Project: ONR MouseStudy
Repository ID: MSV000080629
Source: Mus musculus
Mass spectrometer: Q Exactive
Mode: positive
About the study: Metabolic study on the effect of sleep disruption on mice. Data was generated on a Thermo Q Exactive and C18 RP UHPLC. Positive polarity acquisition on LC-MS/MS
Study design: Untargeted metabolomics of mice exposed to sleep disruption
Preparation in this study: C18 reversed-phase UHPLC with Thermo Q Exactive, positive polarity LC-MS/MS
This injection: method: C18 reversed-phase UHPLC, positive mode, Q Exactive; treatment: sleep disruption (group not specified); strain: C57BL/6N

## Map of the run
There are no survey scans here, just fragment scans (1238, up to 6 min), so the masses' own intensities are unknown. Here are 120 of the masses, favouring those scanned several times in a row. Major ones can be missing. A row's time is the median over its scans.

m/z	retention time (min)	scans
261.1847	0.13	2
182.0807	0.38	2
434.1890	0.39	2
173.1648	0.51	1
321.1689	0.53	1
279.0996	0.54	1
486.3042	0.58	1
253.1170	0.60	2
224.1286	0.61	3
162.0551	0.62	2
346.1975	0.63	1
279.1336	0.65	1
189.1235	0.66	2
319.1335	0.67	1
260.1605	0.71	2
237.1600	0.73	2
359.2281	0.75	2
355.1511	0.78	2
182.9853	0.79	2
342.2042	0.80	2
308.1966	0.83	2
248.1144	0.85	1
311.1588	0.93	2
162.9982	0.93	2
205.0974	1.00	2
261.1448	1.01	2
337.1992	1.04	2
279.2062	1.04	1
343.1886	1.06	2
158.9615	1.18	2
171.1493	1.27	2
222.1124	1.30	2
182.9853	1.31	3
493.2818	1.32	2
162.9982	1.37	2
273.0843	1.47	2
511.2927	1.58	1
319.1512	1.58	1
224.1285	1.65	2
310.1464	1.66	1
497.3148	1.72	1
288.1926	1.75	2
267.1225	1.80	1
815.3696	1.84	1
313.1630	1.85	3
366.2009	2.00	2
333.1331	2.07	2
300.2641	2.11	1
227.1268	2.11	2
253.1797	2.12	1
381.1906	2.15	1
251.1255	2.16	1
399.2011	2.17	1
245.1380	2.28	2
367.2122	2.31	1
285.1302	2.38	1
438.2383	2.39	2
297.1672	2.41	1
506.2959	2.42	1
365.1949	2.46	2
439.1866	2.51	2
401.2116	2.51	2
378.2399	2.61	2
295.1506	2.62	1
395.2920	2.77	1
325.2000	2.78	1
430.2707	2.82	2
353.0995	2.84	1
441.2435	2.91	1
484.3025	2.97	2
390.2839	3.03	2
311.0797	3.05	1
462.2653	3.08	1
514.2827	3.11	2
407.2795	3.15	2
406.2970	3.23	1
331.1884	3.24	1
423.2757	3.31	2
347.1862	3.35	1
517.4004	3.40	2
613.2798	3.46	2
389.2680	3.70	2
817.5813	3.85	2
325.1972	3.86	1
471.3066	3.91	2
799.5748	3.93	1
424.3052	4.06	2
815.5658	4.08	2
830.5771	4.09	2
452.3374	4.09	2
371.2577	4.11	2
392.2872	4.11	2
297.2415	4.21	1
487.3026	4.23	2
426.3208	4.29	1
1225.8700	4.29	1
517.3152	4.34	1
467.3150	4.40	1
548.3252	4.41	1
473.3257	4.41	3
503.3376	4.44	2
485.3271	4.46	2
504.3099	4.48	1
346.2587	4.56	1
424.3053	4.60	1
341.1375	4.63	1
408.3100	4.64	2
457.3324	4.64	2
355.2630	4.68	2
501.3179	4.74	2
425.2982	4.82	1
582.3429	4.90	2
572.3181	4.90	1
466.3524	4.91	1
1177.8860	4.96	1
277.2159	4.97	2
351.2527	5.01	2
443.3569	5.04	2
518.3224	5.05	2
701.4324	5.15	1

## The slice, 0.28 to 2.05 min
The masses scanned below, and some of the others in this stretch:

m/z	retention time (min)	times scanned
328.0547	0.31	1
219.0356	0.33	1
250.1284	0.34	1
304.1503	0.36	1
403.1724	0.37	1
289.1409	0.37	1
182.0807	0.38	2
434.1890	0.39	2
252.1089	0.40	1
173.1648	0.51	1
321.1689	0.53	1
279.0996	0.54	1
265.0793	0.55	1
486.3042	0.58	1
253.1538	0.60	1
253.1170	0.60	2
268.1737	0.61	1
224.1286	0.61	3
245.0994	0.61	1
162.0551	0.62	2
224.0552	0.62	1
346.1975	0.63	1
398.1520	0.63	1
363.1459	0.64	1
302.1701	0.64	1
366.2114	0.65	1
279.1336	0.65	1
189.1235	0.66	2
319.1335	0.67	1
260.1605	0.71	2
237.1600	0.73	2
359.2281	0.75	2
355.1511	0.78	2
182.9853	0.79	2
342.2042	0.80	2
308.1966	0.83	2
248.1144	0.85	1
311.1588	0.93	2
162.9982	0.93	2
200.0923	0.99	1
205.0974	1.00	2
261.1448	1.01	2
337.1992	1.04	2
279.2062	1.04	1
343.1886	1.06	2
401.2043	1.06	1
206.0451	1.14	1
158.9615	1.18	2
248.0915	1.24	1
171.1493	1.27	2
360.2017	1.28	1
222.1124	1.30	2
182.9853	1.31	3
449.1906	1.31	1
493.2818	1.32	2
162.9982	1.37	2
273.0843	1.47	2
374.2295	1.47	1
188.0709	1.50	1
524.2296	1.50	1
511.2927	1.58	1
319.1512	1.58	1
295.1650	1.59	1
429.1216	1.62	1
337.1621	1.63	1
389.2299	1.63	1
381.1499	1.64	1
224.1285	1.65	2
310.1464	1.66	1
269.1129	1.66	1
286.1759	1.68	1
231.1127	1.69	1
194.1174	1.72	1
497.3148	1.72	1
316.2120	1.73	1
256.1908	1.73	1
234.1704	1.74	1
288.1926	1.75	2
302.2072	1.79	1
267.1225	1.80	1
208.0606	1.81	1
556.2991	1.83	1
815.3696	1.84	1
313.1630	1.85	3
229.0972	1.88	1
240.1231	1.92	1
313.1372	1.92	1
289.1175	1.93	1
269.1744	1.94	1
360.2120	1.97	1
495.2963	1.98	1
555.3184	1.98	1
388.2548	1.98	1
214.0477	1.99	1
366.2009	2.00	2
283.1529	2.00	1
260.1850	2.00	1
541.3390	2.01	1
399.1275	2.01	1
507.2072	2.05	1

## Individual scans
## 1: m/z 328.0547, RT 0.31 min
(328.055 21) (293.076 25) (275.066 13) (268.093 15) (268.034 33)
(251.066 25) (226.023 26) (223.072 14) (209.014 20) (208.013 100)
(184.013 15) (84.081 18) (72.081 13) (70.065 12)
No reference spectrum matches. Formula: undetermined. Precursor loses C2H4O2 to 268.034. Small ions: 84.081 C5H10N+, 72.081 C4H10N+, 70.065 C4H8N+. Often a marker: 84.081 (lysine or pipecolate immonium); isomers are possible.

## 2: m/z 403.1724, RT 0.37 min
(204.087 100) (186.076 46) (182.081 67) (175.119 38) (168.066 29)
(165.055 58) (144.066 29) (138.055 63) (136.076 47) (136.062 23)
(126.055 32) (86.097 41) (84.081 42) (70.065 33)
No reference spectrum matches. Formula: undetermined. Small ions: 144.066 C6H10NO3+, 86.097 C5H12N+, 84.081 C5H10N+, 70.065 C4H8N+. Often a marker: 86.097 (leucine or isoleucine immonium), 84.081 (lysine or pipecolate immonium), 70.065 (proline immonium); isomers are possible.

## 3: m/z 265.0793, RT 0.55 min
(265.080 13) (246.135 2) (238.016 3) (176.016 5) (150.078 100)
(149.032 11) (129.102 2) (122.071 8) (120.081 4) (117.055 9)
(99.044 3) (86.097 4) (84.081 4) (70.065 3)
The ion is C10H14N2NaO5+.

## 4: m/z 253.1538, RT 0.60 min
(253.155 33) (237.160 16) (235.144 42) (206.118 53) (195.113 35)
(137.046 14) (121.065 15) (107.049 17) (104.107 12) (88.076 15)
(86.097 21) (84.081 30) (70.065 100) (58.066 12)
[M+H]+ of C13H20N2O3; a weak lead is NCCCCNC(Cc1ccc(O)cc1)C(=O)O or something close to it.
Structure candidates for C13H20N2O3 [M+H]+, most likely first:
0.45 NCCCCNC(Cc1ccc(O)cc1)C(=O)O
0.55 other
Assigned peaks:
253.155 = C13H21N2O3+ (precursor)
235.144 = C13H19N2O2+
206.118 = C12H16NO2+
195.113 = C10H15N2O2+
121.065 = C8H9O+
107.049 = C7H7O+
104.107 = C5H14NO+
88.076 = C4H10NO+
86.097 = C5H12N+
84.081 = C5H10N+
70.065 = C4H8N+
58.066 = C3H8N+

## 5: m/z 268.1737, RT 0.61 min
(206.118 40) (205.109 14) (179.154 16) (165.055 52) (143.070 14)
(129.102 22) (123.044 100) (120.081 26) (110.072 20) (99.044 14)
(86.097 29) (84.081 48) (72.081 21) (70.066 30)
Ion formula probably C14H23N2O3+. What was isolated is the M+1 isotope of that ion.

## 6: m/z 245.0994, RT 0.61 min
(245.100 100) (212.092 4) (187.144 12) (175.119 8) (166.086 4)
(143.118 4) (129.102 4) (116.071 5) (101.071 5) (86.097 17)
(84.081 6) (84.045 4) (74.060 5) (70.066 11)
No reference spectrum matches. Formula: undetermined. Small ions: 116.071 C5H10NO2+, 101.071 C4H9N2O+, 86.097 C5H12N+, 84.081 C5H10N+, 84.045 C4H6NO+, 74.060 C3H8NO+, 70.066 C4H8N+. Often a marker: 86.097 (leucine or isoleucine immonium), 84.081 (lysine or pipecolate immonium), 84.045 (glutamate or glutamine fragment); isomers are possible.

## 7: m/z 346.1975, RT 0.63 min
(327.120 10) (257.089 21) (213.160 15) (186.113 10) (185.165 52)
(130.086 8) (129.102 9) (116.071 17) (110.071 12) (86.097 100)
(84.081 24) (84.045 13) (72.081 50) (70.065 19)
Ion C15H28N3O6+, likely [M+H]+ of C15H27N3O6; structure open. A better scan would help confirm this.
Structure candidates for C15H27N3O6 [M+H]+, most likely first:
0.06 Val-Leu-Asp, CC(C)CC(NC(=O)C(N)C(C)C)C(=O)NC(CC(=O)O)C(=O)O
0.04 Val-Ile-Asp, CCC(C)C(NC(=O)C(N)C(C)C)C(=O)NC(CC(=O)O)C(=O)O
0.90 other
Assigned peaks:
257.089 = C11H15NO6+•
213.160 = C11H21N2O2+
186.113 = C9H16NO3+
185.165 = C10H21N2O+
130.086 = C6H12NO2+
129.102 = C6H13N2O+
116.071 = C5H10NO2+
110.071 = C5H8N3+
86.097 = C5H12N+
84.081 = C5H10N+
84.045 = C4H6NO+
72.081 = C4H10N+
70.065 = C4H8N+

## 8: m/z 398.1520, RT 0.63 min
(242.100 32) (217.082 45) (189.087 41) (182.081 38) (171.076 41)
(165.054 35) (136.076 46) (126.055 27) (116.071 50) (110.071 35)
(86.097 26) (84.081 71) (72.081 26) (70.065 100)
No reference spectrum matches. Formula: undetermined. Small ions: 116.071 C5H10NO2+, 86.097 C5H12N+, 84.081 C5H10N+, 72.081 C4H10N+, 70.065 C4H8N+. Often a marker: 86.097 (leucine or isoleucine immonium), 84.081 (lysine or pipecolate immonium), 70.065 (proline immonium); isomers are possible.

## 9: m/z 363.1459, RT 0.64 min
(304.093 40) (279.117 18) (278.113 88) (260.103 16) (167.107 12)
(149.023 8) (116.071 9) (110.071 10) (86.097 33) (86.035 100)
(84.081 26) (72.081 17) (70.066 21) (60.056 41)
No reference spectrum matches. Formula: undetermined. Small ions: 116.071 C5H10NO2+, 86.097 C5H12N+, 84.081 C5H10N+, 72.081 C4H10N+, 70.066 C4H8N+. Often a marker: 86.097 (leucine or isoleucine immonium), 84.081 (lysine or pipecolate immonium), 70.066 (proline immonium); isomers are possible.

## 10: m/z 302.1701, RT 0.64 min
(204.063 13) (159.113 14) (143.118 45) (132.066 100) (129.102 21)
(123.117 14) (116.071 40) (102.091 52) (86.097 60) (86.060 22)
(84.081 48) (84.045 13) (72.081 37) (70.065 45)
Ion C13H24N3O5+, likely [M+H]+ of C13H23N3O5; structure open. A better scan would help confirm this.
Assigned peaks:
159.113 = C7H15N2O2+
143.118 = C7H15N2O+
132.066 = C5H10NO3+
129.102 = C6H13N2O+
123.117 = C9H15+
116.071 = C5H10NO2+
102.091 = C5H12NO+
86.097 = C5H12N+
86.060 = C4H8NO+
84.081 = C5H10N+
84.045 = C4H6NO+
72.081 = C4H10N+
70.065 = C4H8N+

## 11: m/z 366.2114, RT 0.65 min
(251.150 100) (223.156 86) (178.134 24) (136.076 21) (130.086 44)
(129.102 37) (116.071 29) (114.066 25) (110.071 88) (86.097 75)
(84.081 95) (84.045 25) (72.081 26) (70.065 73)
[M+H]+ of C17H27N5O4; a weak lead is CC(C)CC(N)C(=O)NC(Cc1cnc[nH]1)C(=O)N1CCCC1C(=O)O or something close to it. A better scan would help confirm this.
Structure candidates for C17H27N5O4 [M+H]+, most likely first:
0.04 CC(C)CC(N)C(=O)NC(Cc1cnc[nH]1)C(=O)N1CCCC1C(=O)O
0.03 CC(C)CC(NC(=O)C(N)Cc1cnc[nH]1)C(=O)N1CCCC1C(=O)O
0.03 CCC(C)C(NC(=O)C(N)Cc1cnc[nH]1)C(=O)N1CCCC1C(=O)O
0.90 other
Assigned peaks:
251.150 = C12H19N4O2+
223.156 = C11H19N4O+
178.134 = C10H16N3+
136.076 = C8H10NO+
130.086 = C6H12NO2+
129.102 = C6H13N2O+
116.071 = C5H10NO2+
114.066 = C4H8N3O+
110.071 = C5H8N3+
86.097 = C5H12N+
84.081 = C5H10N+
84.045 = C4H6NO+
72.081 = C4H10N+
70.065 = C4H8N+

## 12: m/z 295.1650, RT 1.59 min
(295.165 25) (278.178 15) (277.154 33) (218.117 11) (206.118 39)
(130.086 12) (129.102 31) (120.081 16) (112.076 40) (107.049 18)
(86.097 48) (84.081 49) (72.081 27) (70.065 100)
Ion formula probably C15H23N2O4+.
Structure candidates for C15H22N2O4 [M+H]+, most likely first:
0.11 2-(6-aminohexanoylamino)-3-(4-hydroxyphenyl)propanoic acid, NCCCCCC(=O)NC(Cc1ccc(O)cc1)C(=O)O
0.07 NCCCCC(NC(=O)CCc1ccc(O)cc1)C(=O)O (in silico)
0.82 other
Assigned peaks:
295.165 = C15H23N2O4+ (precursor)
277.154 = C15H21N2O3+
218.117 = C13H16NO2+
206.118 = C12H16NO2+
130.086 = C6H12NO2+
129.102 = C6H13N2O+
120.081 = C8H10N+
112.076 = C6H10NO+
107.049 = C7H7O+
86.097 = C5H12N+
84.081 = C5H10N+
72.081 = C4H10N+
70.065 = C4H8N+

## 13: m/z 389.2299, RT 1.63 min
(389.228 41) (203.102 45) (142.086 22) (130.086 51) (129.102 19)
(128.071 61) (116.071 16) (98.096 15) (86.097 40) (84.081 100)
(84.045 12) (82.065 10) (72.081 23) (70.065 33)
Ion C18H33N2O7+, likely [M+H]+ of C18H32N2O7; structure open. Class: Carboxylic acids and derivatives.
Assigned peaks:
389.228 = C18H33N2O7+ (precursor)
203.102 = C8H15N2O4+
142.086 = C7H12NO2+
130.086 = C6H12NO2+
129.102 = C6H13N2O+
128.071 = C6H10NO2+
116.071 = C5H10NO2+
98.096 = C6H12N+
86.097 = C5H12N+
84.081 = C5H10N+
84.045 = C4H6NO+
82.065 = C5H8N+
72.081 = C4H10N+
70.065 = C4H8N+

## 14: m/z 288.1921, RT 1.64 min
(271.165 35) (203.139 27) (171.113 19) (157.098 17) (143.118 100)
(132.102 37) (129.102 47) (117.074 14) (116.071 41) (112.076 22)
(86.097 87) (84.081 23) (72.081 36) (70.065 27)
Ion C13H26N3O4+, likely [M+H]+ of C13H25N3O4; structure open.
Structure candidates for C13H25N3O4 [M+H]+, most likely first:
0.23 Gly-Ile-Val, CCC(C)C(NC(=O)CN)C(=O)NC(C(=O)O)C(C)C
0.07 Gly-Leu-Val, CC(C)CC(NC(=O)CN)C(=O)NC(C(=O)O)C(C)C
0.70 other
Assigned peaks:
271.165 = C13H23N2O4+
203.139 = C9H19N2O3+
171.113 = C8H15N2O2+
157.098 = C7H13N2O2+
143.118 = C7H15N2O+
132.102 = C6H14NO2+
129.102 = C6H13N2O+
116.071 = C5H10NO2+
112.076 = C6H10NO+
86.097 = C5H12N+
84.081 = C5H10N+
72.081 = C4H10N+
70.065 = C4H8N+

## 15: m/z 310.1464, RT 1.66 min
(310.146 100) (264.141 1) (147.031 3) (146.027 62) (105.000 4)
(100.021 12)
Level 4: C16H23NO3S | [M+H]+.
Assigned peaks:
310.146 = C16H24NO3S+ (precursor)
146.027 = C5H8NO2S+
105.000 = C3H5O2S+
100.021 = C4H6NS+

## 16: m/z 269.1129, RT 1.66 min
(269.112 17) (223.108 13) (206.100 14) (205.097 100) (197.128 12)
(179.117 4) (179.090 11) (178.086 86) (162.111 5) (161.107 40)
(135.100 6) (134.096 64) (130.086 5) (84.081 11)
Ion C12H17N2O5+, likely [M+H]+ of C12H16N2O5; structure open. Class: Carboxylic acids and derivatives.
Structure candidates for C12H16N2O5 [M+H]+, most likely first:
0.18 NC(CCCCn1c(C=O)ccc1C(=O)O)C(=O)O (in silico)
0.82 other
Assigned peaks:
269.112 = C12H17N2O5+ (precursor)
223.108 = C11H15N2O3+
205.097 = C11H13N2O2+
197.128 = C10H17N2O2+
179.117 = C10H15N2O+
178.086 = C10H12NO2+
161.107 = C10H13N2+
134.096 = C9H12N+
130.086 = C6H12NO2+
84.081 = C5H10N+

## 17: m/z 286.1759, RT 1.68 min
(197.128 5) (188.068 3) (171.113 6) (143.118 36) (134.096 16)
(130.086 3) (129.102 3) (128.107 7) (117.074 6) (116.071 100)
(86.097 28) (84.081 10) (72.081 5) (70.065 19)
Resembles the [M+H]+ spectrum of Valylproline (CC(C)C(N)C(=O)N1CCCC1C(=O)O, m/z 215.1390); the precursor differs by +C3H5NO. So [M+H]+ of C13H23N3O4. Probably an alanine-size residue added; the site is not known. The link is tentative.
Assigned peaks:
143.118 = C7H15N2O+
130.086 = C6H12NO2+
129.102 = C6H13N2O+
116.071 = C5H10NO2+
86.097 = C5H12N+
84.081 = C5H10N+
72.081 = C4H10N+
70.065 = C4H8N+

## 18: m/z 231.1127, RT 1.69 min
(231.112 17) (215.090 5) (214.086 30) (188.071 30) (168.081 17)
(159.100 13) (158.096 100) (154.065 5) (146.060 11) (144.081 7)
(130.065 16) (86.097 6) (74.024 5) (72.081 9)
Level 2: Tetrahydroharman-3-carboxylic acid | C13H14N2O2 | [M+H]+ | CC1NC(C(=O)O)Cc2c1[nH]c1ccccc21. Compound class: Alkaloids and derivatives / Harmala alkaloids.
Assigned peaks:
231.112 = C13H15N2O2+ (precursor)
214.086 = C13H12NO2+
188.071 = C11H10NO2+
168.081 = C12H10N+
158.096 = C11H12N+
154.065 = C11H8N+
146.060 = C9H8NO+
144.081 = C10H10N+
130.065 = C9H8N+ indolylmethyl (quinolinium)
74.024 = C2H4NO2+

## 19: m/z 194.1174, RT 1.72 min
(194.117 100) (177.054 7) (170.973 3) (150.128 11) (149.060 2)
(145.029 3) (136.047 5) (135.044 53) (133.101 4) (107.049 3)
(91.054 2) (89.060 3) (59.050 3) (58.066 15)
The ion is C11H16NO2+.
Structure candidates for C11H16NO2 [M]+, most likely first:
0.15 (4-carboxyphenyl)methyl-trimethylazanium, C[N+](C)(C)Cc1ccc(C(=O)O)cc1
0.85 other
Assigned peaks:
194.117 = C11H16NO2+ (precursor)
150.128 = C10H16N+
149.060 = C9H9O2+
135.044 = C8H7O2+
133.101 = C10H13+
107.049 = C7H7O+
91.054 = C7H7+
59.050 = C3H7O+
58.066 = C3H8N+

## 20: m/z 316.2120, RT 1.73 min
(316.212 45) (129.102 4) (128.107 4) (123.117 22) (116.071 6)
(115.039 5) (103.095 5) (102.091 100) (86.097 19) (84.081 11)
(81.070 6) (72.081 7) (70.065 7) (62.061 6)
Ion C16H30NO5+, likely [M+H]+ of C16H29NO5; structure open. Class: Fatty Acyls.
Structure candidates for C16H29NO5 [M+H]+, most likely first:
0.10 COC(=O)CCC(=O)OCCN1C(C)(C)CC(O)CC1(C)C
0.04 CC1(C)CC(OC(=O)CCCC(=O)O)CC(C)(C)N1CCO (in silico)
0.04 COC(=O)CCC(=O)OC1CC(C)(C)N(CCO)C(C)(C)C1 (in silico)
0.82 other
Assigned peaks:
316.212 = C16H30NO5+ (precursor)
128.107 = C7H14NO+
123.117 = C9H15+
116.071 = C5H10NO2+
115.039 = C5H7O3+
102.091 = C5H12NO+
86.097 = C5H12N+
84.081 = C5H10N+
81.070 = C6H9+
72.081 = C4H10N+
70.065 = C4H8N+
62.061 = C2H8NO+

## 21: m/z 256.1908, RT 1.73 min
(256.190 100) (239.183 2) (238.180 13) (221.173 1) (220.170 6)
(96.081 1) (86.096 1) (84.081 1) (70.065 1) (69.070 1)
Ion C14H26NO3+, likely [M+H]+ of C14H25NO3; structure open.
Assigned peaks:
256.190 = C14H26NO3+ (precursor)
238.180 = C14H24NO2+
220.170 = C14H22NO+
96.081 = C6H10N+
86.096 = C5H12N+
84.081 = C5H10N+
70.065 = C4H8N+
69.070 = C5H9+

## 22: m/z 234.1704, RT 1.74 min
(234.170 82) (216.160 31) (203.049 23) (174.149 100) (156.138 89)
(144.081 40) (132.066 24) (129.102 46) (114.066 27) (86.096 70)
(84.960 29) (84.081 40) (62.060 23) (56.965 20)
Ion C11H24NO4+, likely [M+H]+ of C11H23NO4; structure open.
Structure candidates for C11H23NO4 [M+H]+, most likely first:
0.11 CCCCCC(O)C(CC(=O)O)NCCO (in silico)
0.89 other
Assigned peaks:
234.170 = C11H24NO4+ (precursor)
216.160 = C11H22NO3+
174.149 = C9H20NO2+
156.138 = C9H18NO+
132.066 = C5H10NO3+
86.096 = C5H12N+
84.081 = C5H10N+
62.060 = C2H8NO+

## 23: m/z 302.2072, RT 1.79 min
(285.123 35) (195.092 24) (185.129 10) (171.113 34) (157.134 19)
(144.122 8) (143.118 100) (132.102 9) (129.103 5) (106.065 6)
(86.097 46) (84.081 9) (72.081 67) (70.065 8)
Ion C14H28N3O4+, likely [M+H]+ of C14H27N3O4; structure open.
Structure candidates for C14H27N3O4 [M+H]+, most likely first:
0.17 Ala-Val-Ile, CCC(C)C(NC(=O)C(NC(=O)C(C)N)C(C)C)C(=O)O
0.12 Ala-Val-Leu, CC(C)CC(NC(=O)C(NC(=O)C(C)N)C(C)C)C(=O)O
0.71 other
Assigned peaks:
185.129 = C9H17N2O2+
171.113 = C8H15N2O2+
157.134 = C8H17N2O+
143.118 = C7H15N2O+
132.102 = C6H14NO2+
129.103 = C6H13N2O+
106.065 = C7H8N+
86.097 = C5H12N+
84.081 = C5H10N+
72.081 = C4H10N+
70.065 = C4H8N+

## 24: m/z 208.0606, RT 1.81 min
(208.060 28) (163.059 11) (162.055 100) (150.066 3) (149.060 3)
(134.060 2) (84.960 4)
Ion C10H10NO4+, likely [M+H]+ of C10H9NO4; structure open.
Assigned peaks:
208.060 = C10H10NO4+ (precursor)
162.055 = C9H8NO2+

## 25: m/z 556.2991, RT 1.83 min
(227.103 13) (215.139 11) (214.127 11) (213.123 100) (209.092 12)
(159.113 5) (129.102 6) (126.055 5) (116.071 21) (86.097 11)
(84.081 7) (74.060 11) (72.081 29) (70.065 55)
Ion C25H42N5O9+, likely [M+H]+ of C25H41N5O9; structure open. Class: Polypeptides.
Structure candidates for C25H41N5O9 [M+H]+, most likely first:
0.20 CC(=O)NC(C(=O)NC(C(=O)NC(C(=O)N1CCCC1C(=O)N1CCCC1C(=O)O)C(C)C)C(C)O)C(C)O (in silico)
0.80 other
Assigned peaks:
227.103 = C10H15N2O4+
215.139 = C10H19N2O3+
213.123 = C10H17N2O3+
209.092 = C10H13N2O3+
159.113 = C7H15N2O2+
129.102 = C6H13N2O+
126.055 = C6H8NO2+
116.071 = C5H10NO2+
86.097 = C5H12N+
84.081 = C5H10N+
74.060 = C3H8NO+
72.081 = C4H10N+
70.065 = C4H8N+

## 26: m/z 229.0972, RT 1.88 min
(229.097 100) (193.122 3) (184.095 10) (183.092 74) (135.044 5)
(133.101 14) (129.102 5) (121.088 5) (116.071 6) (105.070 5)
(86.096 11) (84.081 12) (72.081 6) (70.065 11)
Ion formula probably C13H13N2O2+.
Assigned peaks:
229.097 = C13H13N2O2+ (precursor)
183.092 = C12H11N2+
135.044 = C8H7O2+
133.101 = C10H13+
105.070 = C8H9+
70.065 = C4H8N+

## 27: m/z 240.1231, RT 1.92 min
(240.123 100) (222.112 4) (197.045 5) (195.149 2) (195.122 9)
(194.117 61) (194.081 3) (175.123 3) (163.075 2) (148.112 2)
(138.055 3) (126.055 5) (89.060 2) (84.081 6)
Ion C12H18NO4+, likely [M+H]+ of C12H17NO4; structure open. Class: Carboxylic acids and derivatives.
Assigned peaks:
240.123 = C12H18NO4+ (precursor)
222.112 = C12H16NO3+
194.117 = C11H16NO2+
194.081 = C10H12NO3+
138.055 = C7H8NO2+
126.055 = C6H8NO2+
84.081 = C5H10N+

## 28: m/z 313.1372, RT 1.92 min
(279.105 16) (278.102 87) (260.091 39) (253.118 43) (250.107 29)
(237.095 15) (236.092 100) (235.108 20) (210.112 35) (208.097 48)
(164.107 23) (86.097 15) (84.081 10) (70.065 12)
The ion is C14H21N2O6+. Class: Carboxylic acids and derivatives.
Assigned peaks:
278.102 = C14H16NO5+
260.091 = C14H14NO4+
253.118 = C12H17N2O4+
250.107 = C13H16NO4+
236.092 = C12H14NO4+
235.108 = C12H15N2O3+
210.112 = C11H16NO3+
208.097 = C11H14NO3+
164.107 = C10H14NO+
86.097 = C5H12N+
84.081 = C5H10N+
70.065 = C4H8N+

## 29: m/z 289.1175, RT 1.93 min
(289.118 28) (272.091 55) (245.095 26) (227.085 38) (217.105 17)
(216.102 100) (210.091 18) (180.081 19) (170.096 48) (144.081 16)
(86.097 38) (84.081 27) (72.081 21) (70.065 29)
Ion C15H17N2O4+, likely [M+H]+ of C15H16N2O4; structure open. Class: Harmala alkaloids.
Structure candidates for C15H16N2O4 [M+H]+, most likely first:
0.50 O=C(O)CCC1NC(C(=O)O)Cc2c1[nH]c1ccccc21
0.05 O=C(O)CCC1(C(=O)O)NCCc2c1[nH]c1ccccc21
0.45 other
Assigned peaks:
289.118 = C15H17N2O4+ (precursor)
272.091 = C15H14NO4+
216.102 = C13H14NO2+
210.091 = C14H12NO+
180.081 = C13H10N+
170.096 = C12H12N+
144.081 = C10H10N+
86.097 = C5H12N+
84.081 = C5H10N+
72.081 = C4H10N+
70.065 = C4H8N+

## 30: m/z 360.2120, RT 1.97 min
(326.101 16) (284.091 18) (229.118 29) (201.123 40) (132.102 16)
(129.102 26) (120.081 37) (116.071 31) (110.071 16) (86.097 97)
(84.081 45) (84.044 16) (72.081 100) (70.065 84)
Ion C16H30N3O6+, likely [M+H]+ of C16H29N3O6; structure open. A better scan would help confirm this.
Structure candidates for C16H29N3O6 [M+H]+, most likely first:
0.28 Glu-Ile-Val, CCC(C)C(NC(=O)C(N)CCC(=O)O)C(=O)NC(C(=O)O)C(C)C
0.07 Glu-Leu-Val, CC(C)CC(NC(=O)C(N)CCC(=O)O)C(=O)NC(C(=O)O)C(C)C
0.65 other
Assigned peaks:
229.118 = C10H17N2O4+
201.123 = C9H17N2O3+
132.102 = C6H14NO2+
129.102 = C6H13N2O+
120.081 = C8H10N+
116.071 = C5H10NO2+
110.071 = C5H8N3+
86.097 = C5H12N+
84.081 = C5H10N+
84.044 = C4H6NO+
72.081 = C4H10N+
70.065 = C4H8N+

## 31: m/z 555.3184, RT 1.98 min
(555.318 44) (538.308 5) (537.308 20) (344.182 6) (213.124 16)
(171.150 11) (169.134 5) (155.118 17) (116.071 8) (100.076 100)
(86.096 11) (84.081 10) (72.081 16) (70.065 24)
Ion C30H43N4O6+, likely [M+H]+ of C30H42N4O6; structure open. A better scan would help confirm this.
Assigned peaks:
555.318 = C30H43N4O6+ (precursor)
537.308 = C30H41N4O5+
344.182 = C15H26N3O6+
213.124 = C10H17N2O3+
171.150 = C9H19N2O+
169.134 = C9H17N2O+
155.118 = C8H15N2O+
116.071 = C5H10NO2+
100.076 = C5H10NO+
86.096 = C5H12N+
84.081 = C5H10N+
72.081 = C4H10N+
70.065 = C4H8N+

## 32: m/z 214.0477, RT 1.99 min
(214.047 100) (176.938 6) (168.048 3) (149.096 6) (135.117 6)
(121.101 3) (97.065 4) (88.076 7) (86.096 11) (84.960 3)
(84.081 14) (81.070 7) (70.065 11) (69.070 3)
Ion formula probably C10H9NNaO3+. A better scan would help confirm this.

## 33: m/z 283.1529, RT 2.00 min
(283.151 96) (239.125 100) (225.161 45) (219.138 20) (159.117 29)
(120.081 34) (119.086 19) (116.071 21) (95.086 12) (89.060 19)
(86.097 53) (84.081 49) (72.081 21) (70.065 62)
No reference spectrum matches. Formula: undetermined. Precursor loses CH2O2 + H2O to 219.138. Small ions: 159.117 C12H15+, 120.081 C8H10N+, 119.086 C9H11+, 116.071 C5H10NO2+, 95.086 C7H11+, 89.060 C4H9O2+, 86.097 C5H12N+, 84.081 C5H10N+, 72.081 C4H10N+, 70.065 C4H8N+. Often a marker: 120.081 (phenylalanine immonium), 89.060 (polyethylene glycol unit), 86.097 (leucine or isoleucine immonium); isomers are possible.

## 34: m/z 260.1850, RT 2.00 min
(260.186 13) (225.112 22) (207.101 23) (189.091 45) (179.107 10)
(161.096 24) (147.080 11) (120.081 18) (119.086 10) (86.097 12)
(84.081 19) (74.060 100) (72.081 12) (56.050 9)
Ion formula probably C13H26NO4+.
Assigned peaks:
260.186 = C13H26NO4+ (precursor)
179.107 = C11H15O2+
161.096 = C11H13O+
147.080 = C10H11O+
120.081 = C8H10N+
119.086 = C9H11+
86.097 = C5H12N+
84.081 = C5H10N+
74.060 = C3H8NO+
72.081 = C4H10N+
56.050 = C3H6N+

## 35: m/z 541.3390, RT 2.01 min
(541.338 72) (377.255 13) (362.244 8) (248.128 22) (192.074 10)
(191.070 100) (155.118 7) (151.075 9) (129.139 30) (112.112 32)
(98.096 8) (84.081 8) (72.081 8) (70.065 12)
Ion C30H45N4O5+, likely [M+H]+ of C30H44N4O5; structure open.
Assigned peaks:
541.338 = C30H45N4O5+ (precursor)
377.255 = C20H33N4O3+
362.244 = C20H32N3O3+
248.128 = C14H18NO3+
191.070 = C11H11O3+
155.118 = C8H15N2O+
151.075 = C9H11O2+
129.139 = C7H17N2+
112.112 = C7H14N+
98.096 = C6H12N+
84.081 = C5H10N+
72.081 = C4H10N+
70.065 = C4H8N+

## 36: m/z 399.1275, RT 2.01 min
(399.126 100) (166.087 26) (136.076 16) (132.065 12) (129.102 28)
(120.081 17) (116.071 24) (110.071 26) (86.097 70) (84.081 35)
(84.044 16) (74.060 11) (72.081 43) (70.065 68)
[M+Na]+ of C17H20N4O6, probably Riboflavin, Cc1cc2nc3c(=O)[nH]c(=O)nc-3n(CC(O)C(O)C(O)CO)c2cc1C. A better scan would help confirm this.
Structure candidates for C17H20N4O6 [M+Na]+, most likely first:
0.77 Riboflavin, Cc1cc2nc3c(=O)[nH]c(=O)nc-3n(CC(O)C(O)C(O)CO)c2cc1C
0.23 other
Assigned peaks:
399.126 = C17H20N4NaO6+ (precursor)
166.087 = C9H12NO2+
136.076 = C8H10NO+
132.065 = C5H10NO3+
129.102 = C6H13N2O+
120.081 = C8H10N+
116.071 = C5H10NO2+
110.071 = C5H8N3+
86.097 = C5H12N+
84.081 = C5H10N+
84.044 = C4H6NO+
74.060 = C3H8NO+
72.081 = C4H10N+
70.065 = C4H8N+

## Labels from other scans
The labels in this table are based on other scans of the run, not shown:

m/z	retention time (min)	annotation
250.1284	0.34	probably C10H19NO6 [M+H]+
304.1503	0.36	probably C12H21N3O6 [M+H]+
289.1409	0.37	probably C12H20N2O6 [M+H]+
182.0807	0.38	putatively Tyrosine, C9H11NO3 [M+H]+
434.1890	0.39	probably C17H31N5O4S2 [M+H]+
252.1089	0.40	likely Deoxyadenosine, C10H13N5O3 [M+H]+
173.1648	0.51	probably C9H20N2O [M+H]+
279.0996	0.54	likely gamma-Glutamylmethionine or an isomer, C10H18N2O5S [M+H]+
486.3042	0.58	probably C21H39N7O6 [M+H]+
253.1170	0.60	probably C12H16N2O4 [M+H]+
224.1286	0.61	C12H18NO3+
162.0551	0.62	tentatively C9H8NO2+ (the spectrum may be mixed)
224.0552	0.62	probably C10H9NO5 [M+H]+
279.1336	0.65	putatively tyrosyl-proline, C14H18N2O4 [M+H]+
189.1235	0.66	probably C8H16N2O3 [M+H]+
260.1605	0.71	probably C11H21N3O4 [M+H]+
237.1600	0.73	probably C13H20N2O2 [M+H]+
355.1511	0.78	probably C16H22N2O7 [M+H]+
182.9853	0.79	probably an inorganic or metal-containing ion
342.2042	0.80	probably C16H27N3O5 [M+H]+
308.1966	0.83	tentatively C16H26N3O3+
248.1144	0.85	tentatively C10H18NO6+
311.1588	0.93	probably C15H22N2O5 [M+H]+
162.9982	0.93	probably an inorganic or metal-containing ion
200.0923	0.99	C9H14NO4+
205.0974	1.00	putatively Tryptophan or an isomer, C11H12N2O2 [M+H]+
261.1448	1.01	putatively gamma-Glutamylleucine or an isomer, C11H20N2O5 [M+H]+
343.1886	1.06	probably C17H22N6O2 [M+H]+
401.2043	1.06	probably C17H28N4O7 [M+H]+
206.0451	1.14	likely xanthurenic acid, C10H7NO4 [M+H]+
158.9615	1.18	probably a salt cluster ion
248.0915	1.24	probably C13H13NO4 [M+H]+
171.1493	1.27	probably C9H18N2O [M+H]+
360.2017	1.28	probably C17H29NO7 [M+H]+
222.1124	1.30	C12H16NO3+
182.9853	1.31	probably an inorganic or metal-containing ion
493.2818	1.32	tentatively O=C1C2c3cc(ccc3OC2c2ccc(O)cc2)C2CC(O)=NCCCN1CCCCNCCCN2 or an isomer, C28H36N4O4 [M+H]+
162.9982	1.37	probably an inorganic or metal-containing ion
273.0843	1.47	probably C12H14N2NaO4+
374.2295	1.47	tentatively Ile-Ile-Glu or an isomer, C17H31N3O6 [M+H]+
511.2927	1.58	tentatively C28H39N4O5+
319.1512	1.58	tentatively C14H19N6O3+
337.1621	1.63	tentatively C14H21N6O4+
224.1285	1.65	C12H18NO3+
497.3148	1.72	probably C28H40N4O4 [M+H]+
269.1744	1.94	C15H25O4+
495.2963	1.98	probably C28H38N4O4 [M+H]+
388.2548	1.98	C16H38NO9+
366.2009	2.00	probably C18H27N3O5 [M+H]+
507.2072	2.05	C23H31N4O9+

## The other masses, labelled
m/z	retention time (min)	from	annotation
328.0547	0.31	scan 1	unlabelled
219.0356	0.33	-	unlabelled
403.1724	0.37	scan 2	unlabelled
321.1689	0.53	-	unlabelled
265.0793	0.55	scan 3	probably C10H14N2NaO5+
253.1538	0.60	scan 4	tentatively NCCCCNC(Cc1ccc(O)cc1)C(=O)O or an isomer, C13H20N2O3 [M+H]+
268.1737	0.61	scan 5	perhaps an isotope peak of C14H23N2O3+
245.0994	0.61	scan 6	unlabelled
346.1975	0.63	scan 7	probably C15H27N3O6 [M+H]+
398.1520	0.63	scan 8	unlabelled
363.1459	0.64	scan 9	unlabelled
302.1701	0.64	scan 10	probably C13H23N3O5 [M+H]+
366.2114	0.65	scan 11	tentatively CC(C)CC(N)C(=O)NC(Cc1cnc[nH]1)C(=O)N1CCCC1C(=O)O or an isomer, C17H27N5O4 [M+H]+
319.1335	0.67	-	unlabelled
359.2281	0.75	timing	probably [M+NH4]+ of the molecule that gives 342.2042 (C16H27N3O5)
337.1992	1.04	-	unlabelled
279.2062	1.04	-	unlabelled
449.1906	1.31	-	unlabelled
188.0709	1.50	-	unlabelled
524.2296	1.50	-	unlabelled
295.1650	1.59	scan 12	tentatively C15H23N2O4+
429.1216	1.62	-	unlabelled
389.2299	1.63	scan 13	probably C18H32N2O7 [M+H]+
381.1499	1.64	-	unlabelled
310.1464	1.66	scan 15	probably C16H23NO3S [M+H]+
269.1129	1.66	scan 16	probably C12H16N2O5 [M+H]+
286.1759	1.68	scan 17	probably C13H23N3O4 [M+H]+
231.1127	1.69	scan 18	putatively Tetrahydroharman-3-carboxylic acid, C13H14N2O2 [M+H]+
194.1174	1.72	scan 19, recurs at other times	C11H16NO2+ (perhaps background, or a peak's tail)
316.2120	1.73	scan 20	probably C16H29NO5 [M+H]+
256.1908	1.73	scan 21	probably C14H25NO3 [M+H]+
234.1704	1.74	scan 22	probably C11H23NO4 [M+H]+
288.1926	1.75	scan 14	probably C13H25N3O4 [M+H]+
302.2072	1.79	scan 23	probably C14H27N3O4 [M+H]+
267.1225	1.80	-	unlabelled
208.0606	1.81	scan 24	probably C10H9NO4 [M+H]+
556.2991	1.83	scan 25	probably C25H41N5O9 [M+H]+
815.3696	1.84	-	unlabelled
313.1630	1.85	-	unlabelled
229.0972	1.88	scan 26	tentatively C13H13N2O2+
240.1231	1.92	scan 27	probably C12H17NO4 [M+H]+
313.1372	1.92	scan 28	C14H21N2O6+
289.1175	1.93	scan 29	probably C15H16N2O4 [M+H]+
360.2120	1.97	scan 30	probably C16H29N3O6 [M+H]+
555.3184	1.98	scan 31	probably C30H42N4O6 [M+H]+
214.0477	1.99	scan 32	tentatively C10H9NNaO3+
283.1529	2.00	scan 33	unlabelled
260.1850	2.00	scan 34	tentatively C13H26NO4+
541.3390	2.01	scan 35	probably C30H44N4O5 [M+H]+
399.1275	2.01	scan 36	likely Riboflavin, C17H20N4O6 [M+Na]+

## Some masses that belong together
- At 0.80 min, 2 masses probably come from one molecule, C16H27N3O5: 342.2042 [M+H]+ and 359.2281 [M+NH4]+.